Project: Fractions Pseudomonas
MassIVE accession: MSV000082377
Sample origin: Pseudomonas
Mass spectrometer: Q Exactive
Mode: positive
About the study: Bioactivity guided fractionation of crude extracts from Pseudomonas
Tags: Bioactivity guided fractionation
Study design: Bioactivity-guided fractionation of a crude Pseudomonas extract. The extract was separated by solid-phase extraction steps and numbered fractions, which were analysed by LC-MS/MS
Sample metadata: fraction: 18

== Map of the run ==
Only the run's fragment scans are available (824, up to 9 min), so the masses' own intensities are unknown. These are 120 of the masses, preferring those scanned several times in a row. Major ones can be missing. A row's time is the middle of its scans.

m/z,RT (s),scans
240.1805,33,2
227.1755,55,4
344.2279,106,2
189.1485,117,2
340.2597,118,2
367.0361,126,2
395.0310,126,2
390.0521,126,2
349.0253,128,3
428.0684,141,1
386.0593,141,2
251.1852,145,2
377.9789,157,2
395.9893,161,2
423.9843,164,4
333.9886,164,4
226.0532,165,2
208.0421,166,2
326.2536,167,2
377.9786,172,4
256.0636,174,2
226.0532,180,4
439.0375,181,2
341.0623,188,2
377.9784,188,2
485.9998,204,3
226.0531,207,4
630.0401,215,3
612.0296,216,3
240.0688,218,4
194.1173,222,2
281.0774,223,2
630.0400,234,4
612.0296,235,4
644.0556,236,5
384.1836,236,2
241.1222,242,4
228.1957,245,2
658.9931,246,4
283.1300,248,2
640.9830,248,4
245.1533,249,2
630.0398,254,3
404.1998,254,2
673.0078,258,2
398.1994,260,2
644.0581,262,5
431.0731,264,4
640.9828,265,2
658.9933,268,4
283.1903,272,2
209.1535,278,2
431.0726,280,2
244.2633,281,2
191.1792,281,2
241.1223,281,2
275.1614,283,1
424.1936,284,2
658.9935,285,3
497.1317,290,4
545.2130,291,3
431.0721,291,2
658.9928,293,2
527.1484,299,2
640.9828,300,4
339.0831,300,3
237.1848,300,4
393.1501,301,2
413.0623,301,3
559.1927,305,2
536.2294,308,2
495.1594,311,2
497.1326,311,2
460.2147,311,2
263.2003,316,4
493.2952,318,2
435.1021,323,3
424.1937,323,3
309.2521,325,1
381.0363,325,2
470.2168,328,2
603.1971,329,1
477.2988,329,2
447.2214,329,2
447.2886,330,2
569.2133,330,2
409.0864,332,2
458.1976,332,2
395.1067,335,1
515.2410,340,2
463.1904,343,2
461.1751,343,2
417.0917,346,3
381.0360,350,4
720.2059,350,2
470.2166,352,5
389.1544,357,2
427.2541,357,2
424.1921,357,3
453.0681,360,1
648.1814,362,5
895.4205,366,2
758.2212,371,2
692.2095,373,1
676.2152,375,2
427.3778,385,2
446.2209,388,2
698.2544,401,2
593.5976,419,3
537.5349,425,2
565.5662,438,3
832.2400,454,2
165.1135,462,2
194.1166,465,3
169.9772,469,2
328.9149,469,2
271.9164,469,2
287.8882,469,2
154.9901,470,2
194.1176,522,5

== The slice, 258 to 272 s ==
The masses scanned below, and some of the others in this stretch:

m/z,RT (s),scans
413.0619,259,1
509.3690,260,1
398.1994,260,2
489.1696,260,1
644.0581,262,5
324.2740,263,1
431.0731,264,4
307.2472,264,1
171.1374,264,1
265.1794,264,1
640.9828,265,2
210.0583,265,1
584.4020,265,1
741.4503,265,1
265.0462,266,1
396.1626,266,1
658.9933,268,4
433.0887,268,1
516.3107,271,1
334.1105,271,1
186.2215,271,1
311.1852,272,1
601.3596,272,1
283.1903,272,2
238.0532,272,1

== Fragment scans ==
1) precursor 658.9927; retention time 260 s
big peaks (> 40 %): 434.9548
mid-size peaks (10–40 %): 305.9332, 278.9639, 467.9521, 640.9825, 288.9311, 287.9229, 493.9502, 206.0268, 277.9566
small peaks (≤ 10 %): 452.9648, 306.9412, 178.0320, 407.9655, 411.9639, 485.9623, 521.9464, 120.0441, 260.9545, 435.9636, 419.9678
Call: Reads as inorganic or metal-containing ion. (p = 0.80)

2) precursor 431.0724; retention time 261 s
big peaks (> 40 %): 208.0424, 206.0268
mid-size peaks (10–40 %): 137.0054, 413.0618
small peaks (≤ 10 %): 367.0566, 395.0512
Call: Ion C20H19N2O5S2+, likely [M+H]+ of C20H18N2O5S2; structure open. (p = 0.91).
Assigned peaks: 137.0054: C7H5OS+; 206.0268: C10H8NO2S+; 208.0424: C10H10NO2S+; 367.0566: C19H15N2O2S2+; 395.0512: C20H15N2O3S2+; 413.0618: C20H17N2O4S2+

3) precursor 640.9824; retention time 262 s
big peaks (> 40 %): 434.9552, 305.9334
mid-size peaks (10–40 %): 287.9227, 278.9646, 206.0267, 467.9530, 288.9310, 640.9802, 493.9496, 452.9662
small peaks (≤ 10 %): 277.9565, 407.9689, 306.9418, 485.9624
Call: Reads as inorganic or metal-containing ion. (p = 0.80)

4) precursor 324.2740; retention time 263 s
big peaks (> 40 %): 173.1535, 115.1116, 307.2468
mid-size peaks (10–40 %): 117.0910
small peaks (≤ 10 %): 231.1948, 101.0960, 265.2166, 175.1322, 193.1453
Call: Ion C16H38NO5+, likely [M+NH4]+ of C16H34O5; structure open. (p = 0.99).
Assigned peaks: 101.0960: C6H13O+; 115.1116: C7H15O+; 117.0910: C6H13O2+; 173.1535: C10H21O2+; 175.1322: C9H19O3+; 231.1948: C13H27O3+; 307.2468: C16H35O5+
Chance of each structure for C16H34O5 [M+NH4]+: 0.45 CCCCOCC(C)OCC(C)OCC(C)OCC(C)O; 0.16 3-[3-[3-(3-butoxypropoxy)propoxy]propoxy]propan-1-ol, CCCCOCCCOCCCOCCCOCCCO; 0.04 2-[2-[2-(2-butoxypropoxy)propoxy]propoxy]propan-1-ol, CCCCOC(C)COC(C)COC(C)COC(C)CO; 0.35 none of these

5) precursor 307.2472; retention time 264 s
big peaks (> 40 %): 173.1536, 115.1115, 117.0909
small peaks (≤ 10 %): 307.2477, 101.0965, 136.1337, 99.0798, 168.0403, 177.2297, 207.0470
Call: Comes out with scan 4, and together they fit one molecule, C16H34O5, as [M+NH4]+ there and [M+H]+ here. So this ion is probably C16H35O5+.
Assigned peaks: 99.0798: C6H11O+; 101.0965: C6H13O+; 115.1115: C7H15O+; 117.0909: C6H13O2+; 173.1536: C10H21O2+; 307.2477: precursor

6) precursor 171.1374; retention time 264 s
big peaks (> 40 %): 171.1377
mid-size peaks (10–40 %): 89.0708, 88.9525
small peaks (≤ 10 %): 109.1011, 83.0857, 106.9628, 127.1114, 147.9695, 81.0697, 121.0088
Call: Ion C10H19O2+, likely [M+H]+ of C10H18O2; structure open.

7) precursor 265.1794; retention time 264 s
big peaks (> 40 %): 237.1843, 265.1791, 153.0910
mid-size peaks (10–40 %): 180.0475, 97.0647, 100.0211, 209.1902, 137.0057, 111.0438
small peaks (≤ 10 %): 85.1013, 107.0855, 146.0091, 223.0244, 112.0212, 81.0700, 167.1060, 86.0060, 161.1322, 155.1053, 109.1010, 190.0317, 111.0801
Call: Composition C16H25O3+; not identified further. (p = 0.97).
Assigned peaks: 81.0700: C6H9+; 85.1013: C6H13+; 97.0647: C6H9O+; 107.0855: C8H11+; 111.0438: C6H7O2+; 153.0910: C9H13O2+; 167.1060: C10H15O2+; 209.1902: C14H25O+; 237.1843: C15H25O2+; 265.1791: precursor

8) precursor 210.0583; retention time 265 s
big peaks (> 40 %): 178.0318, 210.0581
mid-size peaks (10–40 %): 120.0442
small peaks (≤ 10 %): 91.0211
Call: Ion C10H12NO2S+, likely [M+H]+ of C10H11NO2S; structure open. (p = 0.98).
Assigned peaks: 91.0211: C3H7OS+; 120.0442: C7H6NO+; 178.0318: C9H8NOS+; 210.0581: precursor
Chance of each structure for C10H11NO2S [M+H]+: 0.15 COC1CSC(c2ccccc2O)=N1 (in silico); 0.09 Aerugine, OCC1CSC(c2ccccc2O)=N1; 0.76 none of these

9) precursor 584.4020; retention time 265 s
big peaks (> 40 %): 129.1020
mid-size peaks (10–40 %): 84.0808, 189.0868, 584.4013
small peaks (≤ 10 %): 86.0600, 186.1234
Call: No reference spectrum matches. Ranked ion formulas (unconfirmed): C29H54N5O7+ 0.19. Fragments with one fitting formula: 129.1020 C6H13N2O+, 86.0600 C4H8NO+, 84.0808 C5H10N+. Possible markers: 84.0808 (lysine or pipecolate immonium).

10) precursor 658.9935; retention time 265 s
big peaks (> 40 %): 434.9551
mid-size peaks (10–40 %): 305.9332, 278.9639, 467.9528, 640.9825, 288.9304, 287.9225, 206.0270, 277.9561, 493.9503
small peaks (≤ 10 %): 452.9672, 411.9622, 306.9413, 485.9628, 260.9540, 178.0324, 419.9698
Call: Reads as inorganic or metal-containing ion. (p = 0.80)

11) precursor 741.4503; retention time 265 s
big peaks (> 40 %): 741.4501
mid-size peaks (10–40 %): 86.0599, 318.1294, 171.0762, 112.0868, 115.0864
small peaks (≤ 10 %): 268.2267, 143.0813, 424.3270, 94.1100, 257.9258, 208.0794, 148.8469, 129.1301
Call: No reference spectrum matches. Formula: undetermined. Fragments with one fitting formula: 171.0762 C7H11N2O3+, 143.0813 C6H11N2O2+, 115.0864 C5H11N2O+, 112.0868 C5H10N3+, 86.0599 C4H8NO+.

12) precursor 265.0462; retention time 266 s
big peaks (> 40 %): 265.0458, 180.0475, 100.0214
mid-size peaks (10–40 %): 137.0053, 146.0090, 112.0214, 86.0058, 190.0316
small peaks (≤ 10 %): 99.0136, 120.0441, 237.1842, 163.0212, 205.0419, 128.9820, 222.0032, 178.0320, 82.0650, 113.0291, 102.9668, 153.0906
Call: Ion C12H13N2OS2+, likely [M+H]+ of C12H12N2OS2; structure open. (p = 0.98). Likely class: Phenols.
Assigned peaks: 86.0058: C3H4NS+; 100.0214: C4H6NS+; 112.0214: C5H6NS+; 120.0441: C7H6NO+; 128.9820: C5H5S2+; 137.0053: C7H5OS+; 146.0090: C5H8NS2+; 163.0212: C9H7OS+; 178.0320: C9H8NOS+; 180.0475: C9H10NOS+; 190.0316: C10H8NOS+; 205.0419: C10H9N2OS+; 222.0032: C10H8NOS2+; 265.0458: precursor
Chance of each structure for C12H12N2OS2 [M+H]+: 0.15 Oc1ccccc1C1=NC(C2N=CCS2)CS1 (in silico); 0.85 none of these

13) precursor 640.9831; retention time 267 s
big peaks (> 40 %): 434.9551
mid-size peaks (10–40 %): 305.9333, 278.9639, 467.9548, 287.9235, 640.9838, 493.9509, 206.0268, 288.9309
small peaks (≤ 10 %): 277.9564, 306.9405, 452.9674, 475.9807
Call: Reads as inorganic or metal-containing ion. (p = 0.80)

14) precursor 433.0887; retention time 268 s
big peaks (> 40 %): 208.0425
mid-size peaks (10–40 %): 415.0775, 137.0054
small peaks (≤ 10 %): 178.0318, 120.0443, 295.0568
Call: Ion C20H21N2O5S2+, likely [M+H]+ of C20H20N2O5S2; structure open. (p = 0.98).
Assigned peaks: 120.0443: C7H6NO+; 137.0054: C7H5OS+; 178.0318: C9H8NOS+; 208.0425: C10H10NO2S+; 415.0775: C20H19N2O4S2+

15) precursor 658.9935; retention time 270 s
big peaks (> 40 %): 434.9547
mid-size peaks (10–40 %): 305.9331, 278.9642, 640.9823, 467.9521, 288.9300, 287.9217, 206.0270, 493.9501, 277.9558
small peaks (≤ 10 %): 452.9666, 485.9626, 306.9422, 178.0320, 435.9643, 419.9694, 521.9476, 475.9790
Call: Reads as inorganic or metal-containing ion. (p = 0.80)

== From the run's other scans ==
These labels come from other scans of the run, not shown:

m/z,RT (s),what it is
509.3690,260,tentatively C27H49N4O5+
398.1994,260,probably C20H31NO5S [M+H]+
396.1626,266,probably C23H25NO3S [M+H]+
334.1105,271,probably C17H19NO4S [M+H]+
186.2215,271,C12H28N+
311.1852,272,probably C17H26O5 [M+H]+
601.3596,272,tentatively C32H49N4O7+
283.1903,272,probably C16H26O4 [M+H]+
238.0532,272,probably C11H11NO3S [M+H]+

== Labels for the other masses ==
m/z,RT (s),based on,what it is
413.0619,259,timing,probably [M+H-H2O]+ of the molecule that gives 431.0731 (C20H18N2O5S2)
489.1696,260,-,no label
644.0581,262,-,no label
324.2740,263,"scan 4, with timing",probably [M+NH4]+ of the molecule that gives 307.2472 (C16H34O5)
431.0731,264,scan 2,probably C20H18N2O5S2 [M+H]+
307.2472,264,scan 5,probably C16H34O5 [M+H]+
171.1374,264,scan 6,probably C10H18O2 [M+H]+
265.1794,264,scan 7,C16H25O3+
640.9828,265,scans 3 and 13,probably an inorganic or metal-containing ion
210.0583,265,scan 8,probably C10H11NO2S [M+H]+
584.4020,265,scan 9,no label
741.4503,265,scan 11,no label
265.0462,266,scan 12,probably C12H12N2OS2 [M+H]+
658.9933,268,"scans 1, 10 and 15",probably an inorganic or metal-containing ion
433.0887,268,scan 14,probably C20H20N2O5S2 [M+H]+
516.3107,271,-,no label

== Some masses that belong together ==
- At 264 s, 2 masses probably come from one molecule, C20H18N2O5S2: 431.0731 [M+H]+ and 413.0619 [M+H-H2O]+.
- At 264 s, 2 masses probably come from one molecule, C16H34O5: 307.2472 [M+H]+ and 324.2740 [M+NH4]+.